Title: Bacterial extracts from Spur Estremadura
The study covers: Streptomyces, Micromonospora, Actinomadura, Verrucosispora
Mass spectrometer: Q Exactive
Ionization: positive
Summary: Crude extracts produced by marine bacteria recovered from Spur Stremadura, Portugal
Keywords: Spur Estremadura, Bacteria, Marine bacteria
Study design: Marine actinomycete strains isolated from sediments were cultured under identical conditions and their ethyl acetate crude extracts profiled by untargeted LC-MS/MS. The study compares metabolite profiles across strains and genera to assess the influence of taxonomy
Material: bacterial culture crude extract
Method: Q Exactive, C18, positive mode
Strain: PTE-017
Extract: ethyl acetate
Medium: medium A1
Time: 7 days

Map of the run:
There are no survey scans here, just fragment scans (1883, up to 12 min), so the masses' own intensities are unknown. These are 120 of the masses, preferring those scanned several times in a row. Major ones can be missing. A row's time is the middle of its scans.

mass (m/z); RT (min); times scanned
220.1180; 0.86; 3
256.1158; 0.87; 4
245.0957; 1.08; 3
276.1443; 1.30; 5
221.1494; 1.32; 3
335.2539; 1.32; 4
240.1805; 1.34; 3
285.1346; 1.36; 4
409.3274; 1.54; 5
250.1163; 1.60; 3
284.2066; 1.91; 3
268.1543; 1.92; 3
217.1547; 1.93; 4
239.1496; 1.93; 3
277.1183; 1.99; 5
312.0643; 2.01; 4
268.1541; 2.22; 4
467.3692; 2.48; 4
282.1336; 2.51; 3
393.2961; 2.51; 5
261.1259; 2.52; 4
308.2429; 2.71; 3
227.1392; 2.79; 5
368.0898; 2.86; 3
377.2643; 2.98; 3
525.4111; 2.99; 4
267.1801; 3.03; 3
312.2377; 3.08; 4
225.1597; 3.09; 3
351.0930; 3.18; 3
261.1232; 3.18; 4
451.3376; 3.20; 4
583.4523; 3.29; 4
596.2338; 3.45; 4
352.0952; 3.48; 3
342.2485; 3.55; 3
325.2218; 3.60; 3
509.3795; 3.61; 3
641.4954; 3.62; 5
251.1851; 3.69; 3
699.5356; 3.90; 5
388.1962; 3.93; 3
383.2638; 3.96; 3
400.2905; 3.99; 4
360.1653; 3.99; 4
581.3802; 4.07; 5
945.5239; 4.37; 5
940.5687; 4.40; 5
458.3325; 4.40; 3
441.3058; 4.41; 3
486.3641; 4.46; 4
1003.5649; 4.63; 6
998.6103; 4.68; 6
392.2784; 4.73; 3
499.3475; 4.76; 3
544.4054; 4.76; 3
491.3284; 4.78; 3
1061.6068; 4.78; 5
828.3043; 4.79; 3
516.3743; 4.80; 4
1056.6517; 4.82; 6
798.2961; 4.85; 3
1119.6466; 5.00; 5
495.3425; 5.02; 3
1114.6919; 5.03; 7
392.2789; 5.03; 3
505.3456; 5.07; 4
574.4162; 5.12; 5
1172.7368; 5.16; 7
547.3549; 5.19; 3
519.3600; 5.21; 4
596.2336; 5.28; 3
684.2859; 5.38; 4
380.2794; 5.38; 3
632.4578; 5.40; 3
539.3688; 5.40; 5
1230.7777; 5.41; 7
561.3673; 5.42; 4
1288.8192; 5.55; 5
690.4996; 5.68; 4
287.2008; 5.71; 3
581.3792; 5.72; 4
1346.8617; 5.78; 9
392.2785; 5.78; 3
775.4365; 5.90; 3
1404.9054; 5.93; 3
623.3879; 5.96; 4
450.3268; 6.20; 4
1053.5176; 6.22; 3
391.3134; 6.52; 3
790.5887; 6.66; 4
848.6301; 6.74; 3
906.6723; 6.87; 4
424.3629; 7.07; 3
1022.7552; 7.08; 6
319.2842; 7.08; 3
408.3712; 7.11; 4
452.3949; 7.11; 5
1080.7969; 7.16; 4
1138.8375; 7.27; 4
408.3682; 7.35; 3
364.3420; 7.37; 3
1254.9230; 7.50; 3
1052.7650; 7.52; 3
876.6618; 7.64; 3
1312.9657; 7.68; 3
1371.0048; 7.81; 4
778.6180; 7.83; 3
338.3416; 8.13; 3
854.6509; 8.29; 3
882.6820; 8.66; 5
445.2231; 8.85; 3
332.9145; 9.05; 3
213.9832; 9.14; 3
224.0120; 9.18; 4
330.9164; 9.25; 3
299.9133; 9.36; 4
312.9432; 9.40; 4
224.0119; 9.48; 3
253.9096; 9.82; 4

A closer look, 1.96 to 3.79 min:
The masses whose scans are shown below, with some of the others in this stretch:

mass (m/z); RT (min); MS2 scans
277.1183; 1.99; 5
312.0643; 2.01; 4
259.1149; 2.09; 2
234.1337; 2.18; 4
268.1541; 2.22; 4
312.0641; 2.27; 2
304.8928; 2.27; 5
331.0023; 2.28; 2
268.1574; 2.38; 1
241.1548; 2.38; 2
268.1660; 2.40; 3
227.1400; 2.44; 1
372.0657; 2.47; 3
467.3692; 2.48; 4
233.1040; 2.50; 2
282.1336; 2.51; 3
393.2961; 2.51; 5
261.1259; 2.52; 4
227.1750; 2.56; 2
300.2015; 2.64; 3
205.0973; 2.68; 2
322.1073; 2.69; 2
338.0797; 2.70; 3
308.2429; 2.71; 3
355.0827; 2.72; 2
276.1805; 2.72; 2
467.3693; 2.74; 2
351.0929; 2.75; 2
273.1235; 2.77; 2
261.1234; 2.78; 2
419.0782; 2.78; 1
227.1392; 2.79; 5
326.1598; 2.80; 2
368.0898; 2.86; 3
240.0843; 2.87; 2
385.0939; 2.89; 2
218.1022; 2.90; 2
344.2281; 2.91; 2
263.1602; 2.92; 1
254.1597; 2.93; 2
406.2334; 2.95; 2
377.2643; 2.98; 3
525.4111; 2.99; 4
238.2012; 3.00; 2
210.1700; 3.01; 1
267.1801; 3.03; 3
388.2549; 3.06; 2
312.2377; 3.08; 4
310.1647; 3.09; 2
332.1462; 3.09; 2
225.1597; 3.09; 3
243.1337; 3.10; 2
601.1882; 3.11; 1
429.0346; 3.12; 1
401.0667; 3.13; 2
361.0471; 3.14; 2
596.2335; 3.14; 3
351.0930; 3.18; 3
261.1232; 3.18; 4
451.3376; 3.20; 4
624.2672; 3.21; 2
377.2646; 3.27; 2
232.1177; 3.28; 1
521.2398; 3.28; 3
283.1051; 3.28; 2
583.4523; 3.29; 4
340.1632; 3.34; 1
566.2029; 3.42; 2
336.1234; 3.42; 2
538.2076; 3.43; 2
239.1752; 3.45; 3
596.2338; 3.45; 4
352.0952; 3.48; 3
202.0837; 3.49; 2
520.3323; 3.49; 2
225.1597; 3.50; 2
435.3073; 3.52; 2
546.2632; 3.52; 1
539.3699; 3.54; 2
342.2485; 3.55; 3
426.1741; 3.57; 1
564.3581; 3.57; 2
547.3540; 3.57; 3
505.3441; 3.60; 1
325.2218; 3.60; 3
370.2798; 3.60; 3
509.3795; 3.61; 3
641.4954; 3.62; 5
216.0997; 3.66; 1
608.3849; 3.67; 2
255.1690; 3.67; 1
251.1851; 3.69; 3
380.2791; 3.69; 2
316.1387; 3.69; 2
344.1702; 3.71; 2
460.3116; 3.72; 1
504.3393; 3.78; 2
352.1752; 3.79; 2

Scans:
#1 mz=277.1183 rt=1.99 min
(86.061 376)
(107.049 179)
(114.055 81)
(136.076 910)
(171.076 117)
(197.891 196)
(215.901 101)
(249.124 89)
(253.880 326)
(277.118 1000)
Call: [M+H]+ of C14H16N2O4; a weak lead is cyclo(3-Hydroxy-Pro-Tyr), O=C1NC(Cc2ccc(O)cc2)C(=O)N2CC(O)CC12 or something close to it. Confidence 0.63. Likely class: Carboxylic acids and derivatives.
Fragment ions:
  277.118 precursor
  249.124 C13H17N2O3+ loss of CO
  171.076 C7H11N2O3+
  136.076 C8H10NO+
  114.055 C5H8NO2+
  107.049 C7H7O+
  86.061 C4H8NO+

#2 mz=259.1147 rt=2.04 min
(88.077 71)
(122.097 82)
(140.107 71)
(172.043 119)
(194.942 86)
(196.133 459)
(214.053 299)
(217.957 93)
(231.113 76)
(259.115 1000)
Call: Best ion formula, uncertain: C10H20NaO6+. Another ion of the same compound would help confirm this.

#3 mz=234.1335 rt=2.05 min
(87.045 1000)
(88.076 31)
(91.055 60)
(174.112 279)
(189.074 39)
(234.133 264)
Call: [M+H]+ of C10H19NO5; best candidate, uncertain: 2-[2-acetyloxyethyl(2-hydroxyethyl)amino]ethyl acetate, CC(=O)OCCN(CCO)CCOC(C)=O. Confidence 0.64.
Chance of each structure for C10H19NO5 [M+H]+:
  2-[2-acetyloxyethyl(2-hydroxyethyl)amino]ethyl acetate, CC(=O)OCCN(CCO)CCOC(C)=O, p=64%
  other, p=36%
Fragment ions:
  234.133 precursor
  174.112 C8H16NO3+ loss of C2H4O2
  91.055 C7H7+
  87.045 C4H7O2+

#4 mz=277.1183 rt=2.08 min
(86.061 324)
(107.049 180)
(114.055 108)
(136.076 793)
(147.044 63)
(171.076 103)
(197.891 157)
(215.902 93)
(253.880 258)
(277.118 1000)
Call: [M+H]+ of C14H16N2O4; a weak lead is cyclo(3-Hydroxy-Pro-Tyr), O=C1NC(Cc2ccc(O)cc2)C(=O)N2CC(O)CC12 or something close to it. Confidence 0.63. Likely class: Carboxylic acids and derivatives.
Fragment ions:
  277.118 precursor
  171.076 C7H11N2O3+
  147.044 C9H7O2+
  136.076 C8H10NO+
  114.055 C5H8NO2+
  107.049 C7H7O+
  86.061 C4H8NO+

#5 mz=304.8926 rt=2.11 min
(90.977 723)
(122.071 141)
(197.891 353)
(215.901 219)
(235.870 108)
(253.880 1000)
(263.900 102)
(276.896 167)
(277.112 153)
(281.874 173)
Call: Reads as inorganic or metal-containing ion. Confidence 0.80.

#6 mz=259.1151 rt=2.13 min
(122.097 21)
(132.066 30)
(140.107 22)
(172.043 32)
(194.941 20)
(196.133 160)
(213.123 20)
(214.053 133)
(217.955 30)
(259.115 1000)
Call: The ion is C10H20NaO6+. Another ion of the same compound would help confirm this.

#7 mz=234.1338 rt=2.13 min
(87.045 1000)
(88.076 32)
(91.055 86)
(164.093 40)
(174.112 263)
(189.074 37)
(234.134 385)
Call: [M+H]+ of C10H19NO5; best candidate, uncertain: 2-[2-acetyloxyethyl(2-hydroxyethyl)amino]ethyl acetate, CC(=O)OCCN(CCO)CCOC(C)=O. Confidence 0.64.
Chance of each structure for C10H19NO5 [M+H]+:
  2-[2-acetyloxyethyl(2-hydroxyethyl)amino]ethyl acetate, CC(=O)OCCN(CCO)CCOC(C)=O, p=64%
  other, p=36%
Fragment ions:
  234.134 precursor
  174.112 C8H16NO3+ loss of C2H4O2
  91.055 C7H7+
  87.045 C4H7O2+

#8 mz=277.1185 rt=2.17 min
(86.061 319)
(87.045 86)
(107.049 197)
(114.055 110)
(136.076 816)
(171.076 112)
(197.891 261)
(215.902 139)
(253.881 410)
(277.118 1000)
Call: [M+H]+ of C14H16N2O4; a weak lead is cyclo(3-Hydroxy-Pro-Tyr), O=C1NC(Cc2ccc(O)cc2)C(=O)N2CC(O)CC12 or something close to it. Confidence 0.62. Likely class: Carboxylic acids and derivatives.
Fragment ions:
  277.118 precursor
  171.076 C7H11N2O3+
  136.076 C8H10NO+
  114.055 C5H8NO2+
  107.049 C7H7O+
  87.045 C4H7O2+
  86.061 C4H8NO+

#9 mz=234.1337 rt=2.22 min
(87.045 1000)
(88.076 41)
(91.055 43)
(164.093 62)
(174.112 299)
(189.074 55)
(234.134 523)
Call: [M+H]+ of C10H19NO5; best candidate, uncertain: 2-[2-acetyloxyethyl(2-hydroxyethyl)amino]ethyl acetate, CC(=O)OCCN(CCO)CCOC(C)=O. Confidence 0.63.
Chance of each structure for C10H19NO5 [M+H]+:
  2-[2-acetyloxyethyl(2-hydroxyethyl)amino]ethyl acetate, CC(=O)OCCN(CCO)CCOC(C)=O, p=63%
  other, p=37%
Fragment ions:
  234.134 precursor
  174.112 C8H16NO3+ loss of C2H4O2
  91.055 C7H7+
  88.076 C4H10NO+
  87.045 C4H7O2+

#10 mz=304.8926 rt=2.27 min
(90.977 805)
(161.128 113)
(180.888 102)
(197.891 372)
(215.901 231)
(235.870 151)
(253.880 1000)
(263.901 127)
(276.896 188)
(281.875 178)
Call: Reads as inorganic or metal-containing ion. Confidence 0.80.

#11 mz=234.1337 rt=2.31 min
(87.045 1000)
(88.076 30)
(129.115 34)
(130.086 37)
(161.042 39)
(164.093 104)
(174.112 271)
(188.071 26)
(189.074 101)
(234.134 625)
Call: [M+H]+ of C10H19NO5; best candidate, uncertain: 2-[2-acetyloxyethyl(2-hydroxyethyl)amino]ethyl acetate, CC(=O)OCCN(CCO)CCOC(C)=O. Confidence 0.62.
Chance of each structure for C10H19NO5 [M+H]+:
  2-[2-acetyloxyethyl(2-hydroxyethyl)amino]ethyl acetate, CC(=O)OCCN(CCO)CCOC(C)=O, p=62%
  other, p=38%
Fragment ions:
  234.134 precursor
  174.112 C8H16NO3+ loss of C2H4O2
  87.045 C4H7O2+

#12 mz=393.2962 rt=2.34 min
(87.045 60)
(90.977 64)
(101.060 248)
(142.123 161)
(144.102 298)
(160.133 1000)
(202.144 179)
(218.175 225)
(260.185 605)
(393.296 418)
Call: Tentative formulas, best first: C19H41N2O6+ 0.75. Under C19H41N2O6+: assigned product ions: 260.185 C13H26NO4+, 218.175 C11H24NO3+, 202.144 C10H20NO3+, 160.133 C8H18NO2+, 144.102 C7H14NO2+, 142.123 C8H16NO+, 101.060 C5H9O2+, 87.045 C4H7O2+.

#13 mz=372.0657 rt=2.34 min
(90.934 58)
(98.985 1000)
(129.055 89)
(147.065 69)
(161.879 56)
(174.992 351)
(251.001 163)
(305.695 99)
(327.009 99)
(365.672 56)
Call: Fragments with one fitting formula: 129.055 C6H9O3+. Tentative formulas, best first: C9H20NNaO11P+ 0.09.

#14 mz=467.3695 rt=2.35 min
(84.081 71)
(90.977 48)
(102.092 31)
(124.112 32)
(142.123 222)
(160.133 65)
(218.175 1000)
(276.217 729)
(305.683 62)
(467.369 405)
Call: Best ion formula, uncertain: C23H51N2O7+. Confidence 0.66.
Fragment ions:
  467.369 precursor
  276.217 C14H30NO4+
  218.175 C11H24NO3+
  160.133 C8H18NO2+
  142.123 C8H16NO+
  84.081 C5H10N+

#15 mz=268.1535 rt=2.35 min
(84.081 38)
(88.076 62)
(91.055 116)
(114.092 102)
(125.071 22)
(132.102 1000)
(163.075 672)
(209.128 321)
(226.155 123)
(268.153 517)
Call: [M+H]+ of C14H21NO4; best candidate, uncertain: 2-[bis(2-hydroxyethyl)amino]ethyl 2-phenylacetate, O=C(Cc1ccccc1)OCCN(CCO)CCO. Confidence 0.68.
Chance of each structure for C14H21NO4 [M+H]+:
  2-[bis(2-hydroxyethyl)amino]ethyl 2-phenylacetate, O=C(Cc1ccccc1)OCCN(CCO)CCO, p=68%
  other, p=32%
Fragment ions:
  268.153 precursor
  163.075 C10H11O2+
  132.102 C6H14NO2+
  114.092 C6H12NO+
  91.055 C7H7+
  88.076 C4H10NO+

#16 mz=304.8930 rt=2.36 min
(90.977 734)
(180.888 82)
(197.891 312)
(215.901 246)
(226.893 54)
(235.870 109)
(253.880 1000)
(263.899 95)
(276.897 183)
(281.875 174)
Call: Reads as inorganic or metal-containing ion. Confidence 0.80.

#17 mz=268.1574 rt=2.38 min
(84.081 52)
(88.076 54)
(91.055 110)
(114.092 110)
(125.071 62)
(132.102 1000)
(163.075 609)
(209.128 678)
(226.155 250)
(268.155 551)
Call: Fragments with one fitting formula: 132.102 C6H14NO2+, 91.055 C7H7+, 88.076 C4H10NO+, 84.081 C5H10N+.

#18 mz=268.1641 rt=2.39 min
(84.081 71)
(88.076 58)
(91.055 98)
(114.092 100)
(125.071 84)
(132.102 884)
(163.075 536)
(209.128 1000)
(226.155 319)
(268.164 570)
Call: Neutral losses: C2H2O to 226.155. Fragments with one fitting formula: 132.102 C6H14NO2+, 125.071 C6H9N2O+, 114.092 C6H12NO+, 91.055 C7H7+, 88.076 C4H10NO+, 84.081 C5H10N+.

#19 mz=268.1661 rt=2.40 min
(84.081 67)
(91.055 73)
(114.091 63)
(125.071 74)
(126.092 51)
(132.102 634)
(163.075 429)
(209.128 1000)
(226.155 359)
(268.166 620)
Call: Best ion formula, uncertain: C13H22N3O3+. Another ion of the same compound would help confirm this. Confidence 0.82.
Fragment ions:
  268.166 precursor
  226.155 C11H20N3O2+ loss of C2H2O
  209.128 C11H17N2O2+ loss of C2H5NO
  163.075 C10H11O2+
  132.102 C6H14NO2+
  126.092 C7H12NO+
  125.071 C6H9N2O+
  114.091 C6H12NO+
  91.055 C7H7+
  84.081 C5H10N+

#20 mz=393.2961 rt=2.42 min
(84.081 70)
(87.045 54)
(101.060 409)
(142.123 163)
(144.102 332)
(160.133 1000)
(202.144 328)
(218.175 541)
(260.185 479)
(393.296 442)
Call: Tentative formulas, best first: C19H41N2O6+ 0.76. Under C19H41N2O6+: peaks explained: 260.185 C13H26NO4+, 218.175 C11H24NO3+, 202.144 C10H20NO3+, 160.133 C8H18NO2+, 144.102 C7H14NO2+, 142.123 C8H16NO+, 101.060 C5H9O2+, 87.045 C4H7O2+, 84.081 C5H10N+.

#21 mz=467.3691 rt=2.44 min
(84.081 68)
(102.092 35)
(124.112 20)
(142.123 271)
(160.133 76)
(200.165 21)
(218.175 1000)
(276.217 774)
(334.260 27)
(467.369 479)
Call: Best ion formula, uncertain: C23H51N2O7+. Confidence 0.66.
Fragment ions:
  467.369 precursor
  276.217 C14H30NO4+
  218.175 C11H24NO3+
  160.133 C8H18NO2+
  142.123 C8H16NO+
  84.081 C5H10N+

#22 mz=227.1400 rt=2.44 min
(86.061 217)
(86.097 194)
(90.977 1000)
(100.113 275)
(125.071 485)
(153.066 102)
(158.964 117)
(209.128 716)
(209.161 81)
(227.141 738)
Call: Neutral losses: H2O to 209.128. Fragments with one fitting formula: 153.066 C7H9N2O2+, 125.071 C6H9N2O+, 100.113 C6H14N+, 86.097 C5H12N+, 86.061 C4H8NO+.

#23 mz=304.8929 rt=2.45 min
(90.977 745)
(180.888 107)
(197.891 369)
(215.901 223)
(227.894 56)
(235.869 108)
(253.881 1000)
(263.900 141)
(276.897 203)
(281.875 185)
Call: Reads as inorganic or metal-containing ion. Confidence 0.80.

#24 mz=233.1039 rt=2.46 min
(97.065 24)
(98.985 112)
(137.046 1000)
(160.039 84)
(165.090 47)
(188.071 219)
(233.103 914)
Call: Tentative formulas, best first: C11H13N4O2+ 0.51. Top candidate: [M+H]+ of C11H12N4O2. Under C11H13N4O2+: assigned ions: 160.039 C9H6NO2+, 137.046 C5H5N4O+.

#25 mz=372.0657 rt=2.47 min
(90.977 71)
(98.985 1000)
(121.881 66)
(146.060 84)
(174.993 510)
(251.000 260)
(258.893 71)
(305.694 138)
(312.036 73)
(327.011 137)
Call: Tentative formulas, best first: C15H19NO6PS+ 0.19.

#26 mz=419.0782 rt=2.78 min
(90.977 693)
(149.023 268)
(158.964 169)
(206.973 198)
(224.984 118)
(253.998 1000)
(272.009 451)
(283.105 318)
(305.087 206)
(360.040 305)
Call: Tentative formulas, best first: C14H20N4O7PS+ 0.16.

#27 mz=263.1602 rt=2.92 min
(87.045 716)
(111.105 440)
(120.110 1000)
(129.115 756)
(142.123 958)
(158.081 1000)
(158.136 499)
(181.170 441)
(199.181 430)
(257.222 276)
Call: Best ion formula, uncertain: C11H23N2O5+. This spectrum alone may not be enough to confirm it. Confidence 0.54.
Fragment ions:
  158.081 C7H12NO3+
  142.123 C8H16NO+
  87.045 C4H7O2+

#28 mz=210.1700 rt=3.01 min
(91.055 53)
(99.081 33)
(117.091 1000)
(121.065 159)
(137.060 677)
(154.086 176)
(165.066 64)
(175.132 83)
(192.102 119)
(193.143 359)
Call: Best ion formula, uncertain: C9H24NO4+. This spectrum alone may not be enough to confirm it. Confidence 0.72.
Chance of each structure for C9H20O4 [M+NH4]+:
  1-[2-(2-hydroxypropoxy)propoxy]propan-2-ol, CC(O)COCC(C)OCC(C)O, p=8%
  3-[3-(3-hydroxypropoxy)propoxy]propan-1-ol, OCCCOCCCOCCCO, p=5%
  other, p=87%
Fragment ions:
  193.143 C9H21O4+ loss of NH3
  175.132 C9H19O3+ loss of H2O + NH3
  117.091 C6H13O2+
  91.055 C7H7+

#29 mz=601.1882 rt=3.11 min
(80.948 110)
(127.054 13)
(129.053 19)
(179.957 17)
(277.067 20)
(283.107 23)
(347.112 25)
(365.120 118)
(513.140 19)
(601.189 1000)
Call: Best ion formula, uncertain: C28H34NaO13+. Confidence 0.73.
Fragment ions:
  601.189 precursor
  513.140 C26H25O11+
  365.120 C16H22NaO8+
  277.067 C12H14NaO6+
  129.053 C4H10NaO3+
  127.054 C10H7+

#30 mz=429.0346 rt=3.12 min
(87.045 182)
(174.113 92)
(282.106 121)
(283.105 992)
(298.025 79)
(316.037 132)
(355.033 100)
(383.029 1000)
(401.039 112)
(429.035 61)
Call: Neutral losses: CO to 401.039, CH2O2 to 383.029. Fragments with one fitting formula: 174.113 C8H16NO3+, 87.045 C4H7O2+.

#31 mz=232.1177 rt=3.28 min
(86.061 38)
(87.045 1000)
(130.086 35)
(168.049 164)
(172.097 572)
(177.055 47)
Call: [M+H]+ of C10H17NO5; best candidate, uncertain: 2-[acetyl(2-acetyloxyethyl)amino]ethyl acetate, CC(=O)OCCN(CCOC(C)=O)C(C)=O. Confidence 0.50.
Chance of each structure for C10H17NO5 [M+H]+:
  2-[acetyl(2-acetyloxyethyl)amino]ethyl acetate, CC(=O)OCCN(CCOC(C)=O)C(C)=O, p=50%
  other, p=50%
Fragment ions:
  172.097 C8H14NO3+ loss of C2H4O2
  87.045 C4H7O2+

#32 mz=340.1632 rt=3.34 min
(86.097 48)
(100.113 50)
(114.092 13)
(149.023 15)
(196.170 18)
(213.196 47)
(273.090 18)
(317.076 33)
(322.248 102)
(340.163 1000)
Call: The ion is C17H23N3NaO3+. Another ion of the same compound would help confirm this.

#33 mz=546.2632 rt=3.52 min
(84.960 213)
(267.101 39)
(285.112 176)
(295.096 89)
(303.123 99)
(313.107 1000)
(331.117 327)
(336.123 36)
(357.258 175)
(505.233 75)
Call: Tentative formulas, best first: C29H41NO7P+ 0.09.

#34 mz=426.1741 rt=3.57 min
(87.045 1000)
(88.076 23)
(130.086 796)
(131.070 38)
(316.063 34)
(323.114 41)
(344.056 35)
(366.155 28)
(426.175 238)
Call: Fragments with one fitting formula: 130.086 C6H12NO2+, 87.045 C4H7O2+. Tentative formulas, best first: C18H29NNaO9+ 0.35; C20H28NO9+ 0.11.

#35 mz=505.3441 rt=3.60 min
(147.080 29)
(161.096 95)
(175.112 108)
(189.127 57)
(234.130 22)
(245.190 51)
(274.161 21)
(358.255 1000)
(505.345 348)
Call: Tentative formulas, best first: C29H49N2O3S+ 0.11.

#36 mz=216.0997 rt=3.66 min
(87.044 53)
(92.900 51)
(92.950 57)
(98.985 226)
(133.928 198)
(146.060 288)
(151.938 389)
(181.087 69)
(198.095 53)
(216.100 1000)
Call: Best ion formula, uncertain: C11H15NNaO2+. A better scan would help confirm this.

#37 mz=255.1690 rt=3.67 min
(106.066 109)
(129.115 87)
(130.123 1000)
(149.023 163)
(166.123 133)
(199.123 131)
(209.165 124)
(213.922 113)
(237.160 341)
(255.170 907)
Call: Best ion formula, uncertain: C13H23N2O3+. Confidence 0.81.
Fragment ions:
  255.170 precursor
  237.160 C13H21N2O2+ loss of H2O
  209.165 C12H21N2O+ loss of CH2O2
  166.123 C10H16NO+ loss of C3H7NO2
  130.123 C7H16NO+
  106.066 C7H8N+

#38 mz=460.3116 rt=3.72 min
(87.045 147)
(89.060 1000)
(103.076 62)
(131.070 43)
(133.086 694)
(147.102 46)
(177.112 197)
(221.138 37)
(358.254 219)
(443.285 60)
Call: C20H46NO10+; most likely C20H42O10 as [M+NH4]+. No structure assigned. Confidence 0.98.
Chance of each structure for C20H42O10 [M+NH4]+:
  CC(O)COC(C)COCCOCCOCCOCCOCCOCCOCCO (in silico), p=9%
  CC(CO)OCC(C)OCCOCCOCCOCCOCCOCCOCCO (in silico), p=6%
  other, p=85%
Fragment ions:
  443.285 C20H43O10+ loss of NH3
  177.112 C8H17O4+
  147.102 C7H15O3+
  133.086 C6H13O3+
  131.070 C6H11O3+
  103.076 C5H11O2+
  89.060 C4H9O2+
  87.045 C4H7O2+

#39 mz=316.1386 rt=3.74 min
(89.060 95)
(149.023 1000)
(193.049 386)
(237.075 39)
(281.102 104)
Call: C14H22NO7+; most likely C14H18O7 as [M+NH4]+. No structure assigned. Confidence 1.00.
Chance of each structure for C14H18O7 [M+NH4]+:
  4-[2-[2-(2-hydroxyethoxy)ethoxy]ethoxycarbonyl]benzoic acid, O=C(O)c1ccc(C(=O)OCCOCCOCCO)cc1, p=8%
  2-[2-[2-(2-hydroxyethoxy)ethoxy]ethoxycarbonyl]benzoic acid, O=C(O)c1ccccc1C(=O)OCCOCCOCCO, p=7%
  O=C(OCCO)c1ccccc1C(=O)OCCOCCO (in silico), p=4%
  other, p=81%
Fragment ions:
  281.102 C14H17O6+ loss of H2O + NH3
  149.023 C8H5O3+
  89.060 C4H9O2+

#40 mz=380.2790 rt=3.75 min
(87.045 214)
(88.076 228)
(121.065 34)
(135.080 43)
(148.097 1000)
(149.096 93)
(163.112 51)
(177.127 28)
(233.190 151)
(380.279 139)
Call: The ion is C22H38NO4+. Confidence 0.99.
Fragment ions:
  380.279 precursor
  233.190 C16H25O+
  163.112 C11H15O+
  149.096 C10H13O+
  148.097 C6H14NO3+
  135.080 C9H11O+
  88.076 C4H10NO+
  87.045 C4H7O2+

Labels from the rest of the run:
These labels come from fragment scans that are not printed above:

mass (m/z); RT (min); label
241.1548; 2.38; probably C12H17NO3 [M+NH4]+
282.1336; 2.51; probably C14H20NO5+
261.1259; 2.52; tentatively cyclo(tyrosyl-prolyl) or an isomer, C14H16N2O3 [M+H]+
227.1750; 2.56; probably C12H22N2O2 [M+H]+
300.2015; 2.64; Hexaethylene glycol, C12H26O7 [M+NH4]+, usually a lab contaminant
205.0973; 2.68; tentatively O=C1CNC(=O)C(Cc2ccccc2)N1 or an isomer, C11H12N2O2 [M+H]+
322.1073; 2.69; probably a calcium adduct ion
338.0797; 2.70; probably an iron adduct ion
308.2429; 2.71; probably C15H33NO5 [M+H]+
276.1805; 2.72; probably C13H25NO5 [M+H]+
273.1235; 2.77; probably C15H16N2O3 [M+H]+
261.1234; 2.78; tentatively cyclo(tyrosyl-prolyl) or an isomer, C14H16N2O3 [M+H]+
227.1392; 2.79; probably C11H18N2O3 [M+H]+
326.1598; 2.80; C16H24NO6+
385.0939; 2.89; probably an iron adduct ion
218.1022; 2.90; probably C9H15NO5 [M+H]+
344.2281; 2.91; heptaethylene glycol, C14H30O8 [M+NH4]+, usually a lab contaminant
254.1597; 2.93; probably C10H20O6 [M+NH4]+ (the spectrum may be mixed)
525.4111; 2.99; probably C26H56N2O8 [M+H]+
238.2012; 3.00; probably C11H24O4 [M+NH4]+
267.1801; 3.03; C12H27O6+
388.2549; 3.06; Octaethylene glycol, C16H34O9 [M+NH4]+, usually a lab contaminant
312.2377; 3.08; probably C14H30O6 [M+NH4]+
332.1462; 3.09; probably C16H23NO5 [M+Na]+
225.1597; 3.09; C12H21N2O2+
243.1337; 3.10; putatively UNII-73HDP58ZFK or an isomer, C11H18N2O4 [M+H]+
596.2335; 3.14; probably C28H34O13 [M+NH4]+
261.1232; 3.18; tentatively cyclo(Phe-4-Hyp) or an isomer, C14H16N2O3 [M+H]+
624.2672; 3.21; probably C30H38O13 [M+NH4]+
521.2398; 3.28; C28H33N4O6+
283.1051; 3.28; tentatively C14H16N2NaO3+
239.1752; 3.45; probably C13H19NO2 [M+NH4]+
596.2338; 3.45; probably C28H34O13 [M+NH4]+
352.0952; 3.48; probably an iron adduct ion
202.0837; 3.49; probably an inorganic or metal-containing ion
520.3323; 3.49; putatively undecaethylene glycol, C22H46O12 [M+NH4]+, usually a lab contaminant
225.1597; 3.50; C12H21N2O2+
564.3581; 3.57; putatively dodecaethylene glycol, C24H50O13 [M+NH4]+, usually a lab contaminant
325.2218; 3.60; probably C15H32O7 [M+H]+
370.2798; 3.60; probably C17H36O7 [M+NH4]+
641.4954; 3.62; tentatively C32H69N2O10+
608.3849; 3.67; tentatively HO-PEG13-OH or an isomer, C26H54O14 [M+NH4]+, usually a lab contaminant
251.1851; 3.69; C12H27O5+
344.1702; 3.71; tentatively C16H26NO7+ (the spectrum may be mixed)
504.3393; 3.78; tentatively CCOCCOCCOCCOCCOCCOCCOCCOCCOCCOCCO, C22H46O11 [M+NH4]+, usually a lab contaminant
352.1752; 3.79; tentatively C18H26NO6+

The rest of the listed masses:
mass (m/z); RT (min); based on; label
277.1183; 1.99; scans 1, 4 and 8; tentatively cyclo(3-Hydroxy-Pro-Tyr) or an isomer, C14H16N2O4 [M+H]+
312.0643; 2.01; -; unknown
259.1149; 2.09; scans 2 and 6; tentatively C10H20NaO6+
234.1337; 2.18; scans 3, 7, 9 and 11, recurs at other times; tentatively 2-[2-acetyloxyethyl(2-hydroxyethyl)amino]ethyl acetate, C10H19NO5 [M+H]+ (perhaps background, or a peak's tail)
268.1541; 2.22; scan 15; tentatively 2-[bis(2-hydroxyethyl)amino]ethyl 2-phenylacetate, C14H21NO4 [M+H]+
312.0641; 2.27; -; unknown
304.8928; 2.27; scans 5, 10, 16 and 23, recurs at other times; probably an inorganic or metal-containing ion (perhaps background, or a peak's tail)
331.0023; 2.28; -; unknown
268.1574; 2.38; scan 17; unknown
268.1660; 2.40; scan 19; tentatively C13H22N3O3+
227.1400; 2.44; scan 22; unknown
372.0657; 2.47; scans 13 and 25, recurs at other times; unknown (perhaps background, or a peak's tail)
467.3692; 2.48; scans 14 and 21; tentatively C23H51N2O7+
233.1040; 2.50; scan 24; unknown
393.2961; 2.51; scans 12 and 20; unknown
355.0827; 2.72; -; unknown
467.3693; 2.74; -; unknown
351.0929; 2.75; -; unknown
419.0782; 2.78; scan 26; unknown
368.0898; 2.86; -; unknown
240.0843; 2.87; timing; probably [M+Na]+ of the molecule that gives 218.1022 (C9H15NO5)
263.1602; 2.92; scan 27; tentatively C11H23N2O5+
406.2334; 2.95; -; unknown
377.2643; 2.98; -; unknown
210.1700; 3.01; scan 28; tentatively C9H24NO4+
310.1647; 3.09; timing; probably [M+H]+ of the molecule that gives 332.1462 (C16H23NO5)
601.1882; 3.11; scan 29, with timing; probably [M+Na]+ of the molecule that gives 596.2335 (C28H34O13)
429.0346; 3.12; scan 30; unknown
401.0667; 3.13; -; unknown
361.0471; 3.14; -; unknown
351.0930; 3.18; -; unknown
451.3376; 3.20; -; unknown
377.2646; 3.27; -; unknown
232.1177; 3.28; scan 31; tentatively 2-[acetyl(2-acetyloxyethyl)amino]ethyl acetate, C10H17NO5 [M+H]+, usually a lab contaminant
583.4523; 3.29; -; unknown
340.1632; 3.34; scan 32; probably C17H23N3NaO3+
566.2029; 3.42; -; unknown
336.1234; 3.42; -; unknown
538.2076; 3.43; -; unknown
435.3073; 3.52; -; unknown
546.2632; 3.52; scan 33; unknown
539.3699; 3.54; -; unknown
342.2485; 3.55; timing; probably [M+NH4]+ of the molecule that gives 325.2218 (C15H32O7)
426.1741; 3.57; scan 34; unknown
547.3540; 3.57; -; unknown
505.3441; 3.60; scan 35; unknown
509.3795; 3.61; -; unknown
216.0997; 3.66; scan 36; tentatively C11H15NNaO2+
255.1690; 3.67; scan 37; tentatively C13H23N2O3+
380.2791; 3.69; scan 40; C22H38NO4+
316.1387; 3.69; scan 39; probably C14H18O7 [M+NH4]+
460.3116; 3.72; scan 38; probably C20H42O10 [M+NH4]+

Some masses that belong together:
- At 2.90 min, 2 masses probably come from one molecule, C9H15NO5: 218.1022 [M+H]+ and 240.0843 [M+Na]+.
- At 3.09 min, 2 masses probably come from one molecule, C16H23NO5: 332.1462 [M+Na]+ and 310.1647 [M+H]+.
- At 3.14 min, 2 masses probably come from one molecule, C28H34O13: 596.2335 [M+NH4]+ and 601.1882 [M+Na]+.
- At 3.60 min, 2 masses probably come from one molecule, C15H32O7: 325.2218 [M+H]+ and 342.2485 [M+NH4]+.